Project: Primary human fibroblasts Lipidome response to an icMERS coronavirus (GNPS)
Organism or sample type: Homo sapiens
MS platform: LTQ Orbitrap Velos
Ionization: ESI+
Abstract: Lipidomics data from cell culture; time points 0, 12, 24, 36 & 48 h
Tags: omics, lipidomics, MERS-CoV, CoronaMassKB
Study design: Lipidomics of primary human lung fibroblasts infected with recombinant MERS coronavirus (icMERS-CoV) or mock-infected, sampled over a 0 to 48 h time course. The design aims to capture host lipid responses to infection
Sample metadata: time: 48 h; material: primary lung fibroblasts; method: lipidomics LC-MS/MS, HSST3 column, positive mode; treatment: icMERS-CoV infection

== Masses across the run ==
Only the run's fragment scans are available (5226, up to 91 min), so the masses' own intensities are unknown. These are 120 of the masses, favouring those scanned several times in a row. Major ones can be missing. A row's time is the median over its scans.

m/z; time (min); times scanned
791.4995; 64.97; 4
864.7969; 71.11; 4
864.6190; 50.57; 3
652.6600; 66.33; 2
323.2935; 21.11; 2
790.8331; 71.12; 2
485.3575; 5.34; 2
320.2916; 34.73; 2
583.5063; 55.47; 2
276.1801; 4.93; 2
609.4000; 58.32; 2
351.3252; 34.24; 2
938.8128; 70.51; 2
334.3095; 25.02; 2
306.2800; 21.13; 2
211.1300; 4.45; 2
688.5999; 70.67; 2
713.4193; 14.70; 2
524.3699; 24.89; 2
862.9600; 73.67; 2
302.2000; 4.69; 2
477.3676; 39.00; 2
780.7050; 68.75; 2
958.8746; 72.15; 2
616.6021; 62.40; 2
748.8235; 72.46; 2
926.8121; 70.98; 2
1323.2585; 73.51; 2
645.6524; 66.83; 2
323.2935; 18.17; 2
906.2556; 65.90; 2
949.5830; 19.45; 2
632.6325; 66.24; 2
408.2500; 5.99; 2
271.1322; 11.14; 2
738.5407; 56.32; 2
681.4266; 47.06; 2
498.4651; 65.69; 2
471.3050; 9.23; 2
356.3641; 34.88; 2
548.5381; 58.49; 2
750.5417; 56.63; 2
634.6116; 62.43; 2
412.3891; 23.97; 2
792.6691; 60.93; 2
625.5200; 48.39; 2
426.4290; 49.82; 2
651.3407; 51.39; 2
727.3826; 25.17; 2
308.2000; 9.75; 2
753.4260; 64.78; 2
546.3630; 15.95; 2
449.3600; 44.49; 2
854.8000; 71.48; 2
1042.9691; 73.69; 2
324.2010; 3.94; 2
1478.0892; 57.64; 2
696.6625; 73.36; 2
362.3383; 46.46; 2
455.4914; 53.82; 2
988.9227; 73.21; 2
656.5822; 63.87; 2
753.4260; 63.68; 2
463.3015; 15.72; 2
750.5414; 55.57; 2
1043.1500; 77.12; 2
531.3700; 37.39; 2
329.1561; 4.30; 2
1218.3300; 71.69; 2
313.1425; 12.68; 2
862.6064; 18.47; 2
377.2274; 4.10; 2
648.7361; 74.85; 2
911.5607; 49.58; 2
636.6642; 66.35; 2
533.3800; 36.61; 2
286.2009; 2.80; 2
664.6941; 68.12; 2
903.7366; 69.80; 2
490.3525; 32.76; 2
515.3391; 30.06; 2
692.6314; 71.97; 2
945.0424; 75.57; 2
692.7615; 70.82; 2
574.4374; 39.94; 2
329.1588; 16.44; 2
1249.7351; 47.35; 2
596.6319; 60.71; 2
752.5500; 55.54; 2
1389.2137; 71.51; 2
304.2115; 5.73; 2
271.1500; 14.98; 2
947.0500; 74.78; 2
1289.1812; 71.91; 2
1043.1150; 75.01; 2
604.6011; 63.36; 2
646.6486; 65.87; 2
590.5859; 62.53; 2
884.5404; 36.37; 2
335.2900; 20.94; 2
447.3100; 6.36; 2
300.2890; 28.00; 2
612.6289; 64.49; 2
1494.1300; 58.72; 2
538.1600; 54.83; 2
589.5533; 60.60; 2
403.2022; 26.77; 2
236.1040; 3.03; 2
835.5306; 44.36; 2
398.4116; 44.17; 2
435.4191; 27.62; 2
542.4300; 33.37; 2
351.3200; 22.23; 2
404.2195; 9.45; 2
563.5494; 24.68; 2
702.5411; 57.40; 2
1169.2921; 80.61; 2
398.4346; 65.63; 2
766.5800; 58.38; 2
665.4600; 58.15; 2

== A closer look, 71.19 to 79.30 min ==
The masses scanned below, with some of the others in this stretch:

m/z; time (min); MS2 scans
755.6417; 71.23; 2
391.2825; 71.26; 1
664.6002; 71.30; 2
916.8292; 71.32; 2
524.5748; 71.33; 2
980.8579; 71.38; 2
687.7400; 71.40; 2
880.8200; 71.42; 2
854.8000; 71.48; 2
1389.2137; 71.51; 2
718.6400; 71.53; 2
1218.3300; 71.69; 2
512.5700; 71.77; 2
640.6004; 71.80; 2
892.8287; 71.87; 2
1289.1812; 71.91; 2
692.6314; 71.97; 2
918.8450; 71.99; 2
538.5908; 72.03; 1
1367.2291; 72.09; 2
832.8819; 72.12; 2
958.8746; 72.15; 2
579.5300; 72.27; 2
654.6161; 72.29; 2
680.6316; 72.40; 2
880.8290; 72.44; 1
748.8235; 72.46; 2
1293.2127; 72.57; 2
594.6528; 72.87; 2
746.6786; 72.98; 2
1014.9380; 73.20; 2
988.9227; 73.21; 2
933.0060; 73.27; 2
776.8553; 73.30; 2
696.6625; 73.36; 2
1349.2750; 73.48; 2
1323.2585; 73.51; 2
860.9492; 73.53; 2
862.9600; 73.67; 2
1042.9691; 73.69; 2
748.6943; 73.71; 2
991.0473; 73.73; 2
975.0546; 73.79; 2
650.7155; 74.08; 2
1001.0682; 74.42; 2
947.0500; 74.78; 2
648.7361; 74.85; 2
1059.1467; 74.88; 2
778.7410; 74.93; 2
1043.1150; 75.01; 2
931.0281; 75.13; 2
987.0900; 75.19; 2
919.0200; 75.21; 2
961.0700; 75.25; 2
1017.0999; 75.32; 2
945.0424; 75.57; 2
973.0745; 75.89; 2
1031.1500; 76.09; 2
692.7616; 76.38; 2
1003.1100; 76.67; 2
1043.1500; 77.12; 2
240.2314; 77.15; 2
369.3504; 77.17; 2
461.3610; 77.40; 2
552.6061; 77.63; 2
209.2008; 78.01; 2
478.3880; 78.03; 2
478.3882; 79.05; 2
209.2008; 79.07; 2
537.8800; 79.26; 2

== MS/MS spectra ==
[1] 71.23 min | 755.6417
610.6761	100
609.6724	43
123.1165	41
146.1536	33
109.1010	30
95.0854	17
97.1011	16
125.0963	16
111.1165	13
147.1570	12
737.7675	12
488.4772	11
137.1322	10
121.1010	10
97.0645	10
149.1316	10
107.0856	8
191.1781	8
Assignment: Fragments with one fitting formula: 146.1536 C8H20NO+, 123.1165 C9H15+, 109.1010 C8H13+, 97.1011 C7H13+, 95.0854 C7H11+.

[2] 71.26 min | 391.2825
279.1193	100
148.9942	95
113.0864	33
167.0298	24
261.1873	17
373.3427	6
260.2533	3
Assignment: Reads as siloxane background ion. A better scan would help confirm this. (p = 0.90)

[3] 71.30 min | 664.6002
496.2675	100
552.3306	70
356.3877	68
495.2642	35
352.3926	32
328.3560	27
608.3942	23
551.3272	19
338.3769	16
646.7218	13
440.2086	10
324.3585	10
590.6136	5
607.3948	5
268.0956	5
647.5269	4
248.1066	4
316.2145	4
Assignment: Best ion formula, uncertain: C45H78NO2+. A better scan would help confirm this.

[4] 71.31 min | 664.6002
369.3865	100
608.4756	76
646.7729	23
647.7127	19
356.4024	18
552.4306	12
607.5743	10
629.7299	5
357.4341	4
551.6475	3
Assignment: Best ion formula, uncertain: C45H78NO2+. A better scan would help confirm this. Some main peaks are unassigned, so the spectrum may be mixed.

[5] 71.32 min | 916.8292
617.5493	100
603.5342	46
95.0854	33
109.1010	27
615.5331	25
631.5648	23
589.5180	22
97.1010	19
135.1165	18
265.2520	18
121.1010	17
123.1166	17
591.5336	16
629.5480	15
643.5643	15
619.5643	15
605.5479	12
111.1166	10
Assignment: Assigned ions: 631.5648 C41H75O4+, 617.5493 C40H73O4+, 615.5331 C40H71O4+, 603.5342 C39H71O4+, 109.1010 C8H13+, 95.0854 C7H11+. triacylglycerol; TG 55:3; C58H106O6; [M+NH4]+.

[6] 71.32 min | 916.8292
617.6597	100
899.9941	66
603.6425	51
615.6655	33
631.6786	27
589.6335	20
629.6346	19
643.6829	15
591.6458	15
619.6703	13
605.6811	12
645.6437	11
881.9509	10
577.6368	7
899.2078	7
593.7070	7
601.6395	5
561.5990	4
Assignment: Peaks explained: 617.6597 C43H85O+, 603.6425 C42H83O+. Composition C58H110NO6+; not identified further. (p = 0.97)

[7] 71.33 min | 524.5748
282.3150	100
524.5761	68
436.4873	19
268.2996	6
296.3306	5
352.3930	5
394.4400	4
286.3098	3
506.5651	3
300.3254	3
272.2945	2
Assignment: Fragments: 436.4873 C30H62N+, 296.3306 C20H42N+, 282.3150 C19H40N+, 268.2996 C18H38N+. Likely formula C35H74NO ([M]+, ion C35H74NO+). (p = 0.76)

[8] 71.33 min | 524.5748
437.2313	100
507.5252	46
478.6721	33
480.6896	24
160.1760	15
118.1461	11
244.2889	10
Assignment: Composition C35H74NO+; not identified further. A better scan would help confirm this.

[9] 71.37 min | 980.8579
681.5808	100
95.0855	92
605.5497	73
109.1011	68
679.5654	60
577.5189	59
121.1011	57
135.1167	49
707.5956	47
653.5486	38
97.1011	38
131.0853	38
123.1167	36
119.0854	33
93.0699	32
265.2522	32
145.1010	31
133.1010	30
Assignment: Assigned ions: 681.5808 C45H77O4+, 605.5497 C39H73O4+, 95.0855 C7H11+. triacylglycerol; TG 60:6; C63H110O6; [M+NH4]+.

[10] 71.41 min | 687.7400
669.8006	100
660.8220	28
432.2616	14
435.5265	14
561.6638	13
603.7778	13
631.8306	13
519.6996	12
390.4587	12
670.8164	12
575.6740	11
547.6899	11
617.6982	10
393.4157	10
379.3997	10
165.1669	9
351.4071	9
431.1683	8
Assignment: Reads as inorganic or metal-containing ion. (p = 0.65)

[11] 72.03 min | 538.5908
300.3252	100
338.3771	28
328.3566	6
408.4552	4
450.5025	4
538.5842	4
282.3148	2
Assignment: Assigned ions: 408.4552 C28H58N+, 338.3771 C23H48N+, 328.3566 C21H46NO+, 300.3252 C19H42NO+. Composition C36H76NO+; not identified further. (p = 0.99) Class: Organonitrogen compounds.

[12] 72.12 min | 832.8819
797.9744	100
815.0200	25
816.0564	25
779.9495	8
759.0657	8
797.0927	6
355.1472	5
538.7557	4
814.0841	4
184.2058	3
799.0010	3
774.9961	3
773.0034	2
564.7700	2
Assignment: Best ion formula, uncertain: C56H114NO2+. Some main peaks are unassigned, so the spectrum may be mixed.

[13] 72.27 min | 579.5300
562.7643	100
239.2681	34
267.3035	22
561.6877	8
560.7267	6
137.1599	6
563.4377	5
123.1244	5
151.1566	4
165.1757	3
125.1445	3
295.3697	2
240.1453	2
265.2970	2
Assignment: Composition C37H71O4+; not identified further. A better scan would help confirm this.

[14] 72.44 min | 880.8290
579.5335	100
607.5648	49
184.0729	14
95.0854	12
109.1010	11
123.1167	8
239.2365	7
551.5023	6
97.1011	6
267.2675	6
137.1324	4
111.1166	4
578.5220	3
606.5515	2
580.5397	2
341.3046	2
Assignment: Assigned product ions: 607.5648 C39H75O4+, 579.5335 C37H71O4+. triacylglycerol; TG 52:0; C55H106O6; [M+NH4]+. Sum composition; the individual chains are not resolved.

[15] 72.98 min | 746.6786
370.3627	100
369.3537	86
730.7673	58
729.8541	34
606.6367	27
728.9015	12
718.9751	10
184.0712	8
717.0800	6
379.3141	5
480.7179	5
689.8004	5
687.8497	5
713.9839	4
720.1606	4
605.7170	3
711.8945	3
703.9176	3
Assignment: [M+NH4]+ of CE 24:4, C51H84O2 (rule-based lipid annotation).

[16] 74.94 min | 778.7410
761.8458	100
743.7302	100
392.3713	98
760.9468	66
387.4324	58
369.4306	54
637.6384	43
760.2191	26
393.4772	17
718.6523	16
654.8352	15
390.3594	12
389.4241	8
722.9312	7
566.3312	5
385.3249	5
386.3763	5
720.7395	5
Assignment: Best ion formula, uncertain: C53H96NO2+.

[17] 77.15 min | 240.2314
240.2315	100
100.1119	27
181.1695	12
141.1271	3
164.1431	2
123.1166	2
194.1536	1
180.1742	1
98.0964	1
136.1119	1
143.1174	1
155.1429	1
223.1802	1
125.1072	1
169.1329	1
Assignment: Best ion formula, uncertain: C15H30NO+. (p = 0.64)

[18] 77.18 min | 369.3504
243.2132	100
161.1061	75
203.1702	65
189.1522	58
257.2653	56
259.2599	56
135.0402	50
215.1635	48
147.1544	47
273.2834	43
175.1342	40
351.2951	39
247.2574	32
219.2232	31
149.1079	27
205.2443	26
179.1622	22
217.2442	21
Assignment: Composition C27H45+; not identified further. A better scan would help confirm this. Some main peaks are unassigned, so the spectrum may be mixed.

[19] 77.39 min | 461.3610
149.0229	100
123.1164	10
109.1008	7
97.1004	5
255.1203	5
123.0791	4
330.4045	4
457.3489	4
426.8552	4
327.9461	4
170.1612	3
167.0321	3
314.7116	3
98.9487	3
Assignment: Likely formula C29H48O4 ([M+H]+, ion C29H49O4+). (p = 0.91). Class: Benzene and substituted derivatives. A better scan would help confirm this.
Ranked candidates for C29H48O4 [M+H]+:
- 1-O-decyl 2-O-undecyl benzene-1,2-dicarboxylate, CCCCCCCCCCCOC(=O)c1ccccc1C(=O)OCCCCCCCCCC 22%
- CCCCCCCCCCCCCCOC(=O)c1ccccc1C(=O)OC(C(C)C)C(C)C 4%
- 2-O-heptan-2-yl 1-O-tetradecyl benzene-1,2-dicarboxylate, CCCCCCCCCCCCCCOC(=O)c1ccccc1C(=O)OC(C)CCCCC 3%
- 1-O-decyl 2-O-(9-methyldecyl) benzene-1,2-dicarboxylate, CCCCCCCCCCOC(=O)c1ccccc1C(=O)OCCCCCCCCC(C)C 3%
- not listed 68%

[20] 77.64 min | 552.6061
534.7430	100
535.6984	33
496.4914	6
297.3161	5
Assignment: Best ion formula, uncertain: C37H78NO+.

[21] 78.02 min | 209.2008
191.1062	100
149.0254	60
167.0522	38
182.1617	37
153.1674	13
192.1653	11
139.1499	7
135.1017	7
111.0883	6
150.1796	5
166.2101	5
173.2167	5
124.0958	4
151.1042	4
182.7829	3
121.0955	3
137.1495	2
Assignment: Composition C13H25N2+; not identified further. A better scan would help confirm this. Some main peaks are unassigned, so the spectrum may be mixed.

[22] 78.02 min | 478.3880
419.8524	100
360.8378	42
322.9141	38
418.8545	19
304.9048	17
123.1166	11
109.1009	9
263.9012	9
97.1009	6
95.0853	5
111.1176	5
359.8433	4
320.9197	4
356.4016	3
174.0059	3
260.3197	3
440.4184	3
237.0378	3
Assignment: Fragments with one fitting formula: 123.1166 C9H15+, 109.1009 C8H13+, 97.1009 C7H13+, 95.0853 C7H11+.

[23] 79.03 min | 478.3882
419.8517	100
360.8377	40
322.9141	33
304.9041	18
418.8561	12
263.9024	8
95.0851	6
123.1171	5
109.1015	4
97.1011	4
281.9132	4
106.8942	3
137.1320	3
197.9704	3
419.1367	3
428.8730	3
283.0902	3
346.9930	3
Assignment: Best ion formula, uncertain: C29H52NO4+. A better scan would help confirm this. Some main peaks are unassigned, so the spectrum may be mixed.

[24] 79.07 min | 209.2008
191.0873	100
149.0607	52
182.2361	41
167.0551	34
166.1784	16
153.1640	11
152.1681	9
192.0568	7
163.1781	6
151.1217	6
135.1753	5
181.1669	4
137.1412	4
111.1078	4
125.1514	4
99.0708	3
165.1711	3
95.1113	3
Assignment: Composition C13H25N2+; not identified further. A better scan would help confirm this. Some main peaks are unassigned, so the spectrum may be mixed.

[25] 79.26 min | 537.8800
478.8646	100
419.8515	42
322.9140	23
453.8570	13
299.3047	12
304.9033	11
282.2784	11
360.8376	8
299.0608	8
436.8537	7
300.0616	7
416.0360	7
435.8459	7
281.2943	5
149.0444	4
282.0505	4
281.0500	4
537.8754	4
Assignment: Reads as inorganic or metal-containing ion. (p = 0.80)

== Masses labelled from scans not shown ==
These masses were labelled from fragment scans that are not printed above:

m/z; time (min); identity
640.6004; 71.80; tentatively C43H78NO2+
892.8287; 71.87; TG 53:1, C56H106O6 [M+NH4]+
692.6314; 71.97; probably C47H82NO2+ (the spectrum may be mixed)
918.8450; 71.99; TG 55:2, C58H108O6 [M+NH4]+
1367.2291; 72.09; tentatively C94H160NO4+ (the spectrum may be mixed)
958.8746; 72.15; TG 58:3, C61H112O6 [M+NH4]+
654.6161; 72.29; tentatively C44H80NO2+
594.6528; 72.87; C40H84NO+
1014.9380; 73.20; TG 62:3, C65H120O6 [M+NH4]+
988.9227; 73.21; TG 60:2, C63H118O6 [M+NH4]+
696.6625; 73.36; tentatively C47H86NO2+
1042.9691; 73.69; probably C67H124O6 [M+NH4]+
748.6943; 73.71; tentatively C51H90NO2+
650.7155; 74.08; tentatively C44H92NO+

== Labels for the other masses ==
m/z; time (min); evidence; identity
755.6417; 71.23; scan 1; no label
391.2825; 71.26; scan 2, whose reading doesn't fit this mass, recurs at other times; no label (perhaps background, or a peak's tail)
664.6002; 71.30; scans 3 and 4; tentatively C45H78NO2+
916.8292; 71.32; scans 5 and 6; TG 55:3, C58H106O6 [M+NH4]+
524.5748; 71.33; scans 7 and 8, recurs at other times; probably C35H74NO [M]+ (perhaps background, or a peak's tail)
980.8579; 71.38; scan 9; TG 60:6, C63H110O6 [M+NH4]+
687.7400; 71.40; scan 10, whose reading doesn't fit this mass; no label
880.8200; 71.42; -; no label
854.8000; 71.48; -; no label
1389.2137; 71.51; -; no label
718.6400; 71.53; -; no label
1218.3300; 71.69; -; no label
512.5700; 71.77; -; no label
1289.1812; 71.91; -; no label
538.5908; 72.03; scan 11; C36H76NO+
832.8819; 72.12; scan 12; tentatively C56H114NO2+ (the spectrum may be mixed)
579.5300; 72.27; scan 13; probably C37H71O4+
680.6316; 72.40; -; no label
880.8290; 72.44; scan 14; TG 52:0, C55H106O6 [M+NH4]+
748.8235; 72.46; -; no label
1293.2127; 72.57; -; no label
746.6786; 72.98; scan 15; CE 24:4, C51H84O2 [M+NH4]+
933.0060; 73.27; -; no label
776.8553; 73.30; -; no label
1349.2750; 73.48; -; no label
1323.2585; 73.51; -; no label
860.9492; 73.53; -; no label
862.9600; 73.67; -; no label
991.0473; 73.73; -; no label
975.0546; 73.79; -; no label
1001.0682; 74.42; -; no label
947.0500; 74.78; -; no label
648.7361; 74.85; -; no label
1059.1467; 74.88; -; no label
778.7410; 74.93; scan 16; tentatively C53H96NO2+
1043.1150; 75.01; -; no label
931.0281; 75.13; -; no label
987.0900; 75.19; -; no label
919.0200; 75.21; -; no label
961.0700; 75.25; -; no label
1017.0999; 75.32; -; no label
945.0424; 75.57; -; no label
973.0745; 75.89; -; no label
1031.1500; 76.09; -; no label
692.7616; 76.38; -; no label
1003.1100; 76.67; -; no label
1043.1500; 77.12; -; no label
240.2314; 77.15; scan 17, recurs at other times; tentatively C15H30NO+ (perhaps background, or a peak's tail)
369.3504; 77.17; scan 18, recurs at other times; probably C27H45+ (the spectrum may be mixed) (perhaps background, or a peak's tail)
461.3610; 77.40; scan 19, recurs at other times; probably C29H48O4 [M+H]+ (perhaps background, or a peak's tail)
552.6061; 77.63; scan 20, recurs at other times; tentatively C37H78NO+ (perhaps background, or a peak's tail)
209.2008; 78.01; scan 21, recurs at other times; probably C13H25N2+ (the spectrum may be mixed) (perhaps background, or a peak's tail)
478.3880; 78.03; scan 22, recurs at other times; no label (perhaps background, or a peak's tail)
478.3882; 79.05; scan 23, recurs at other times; tentatively C29H52NO4+ (the spectrum may be mixed) (perhaps background, or a peak's tail)
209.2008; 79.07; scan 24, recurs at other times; probably C13H25N2+ (the spectrum may be mixed) (perhaps background, or a peak's tail)
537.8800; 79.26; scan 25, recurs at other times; probably an inorganic or metal-containing ion (perhaps background, or a peak's tail)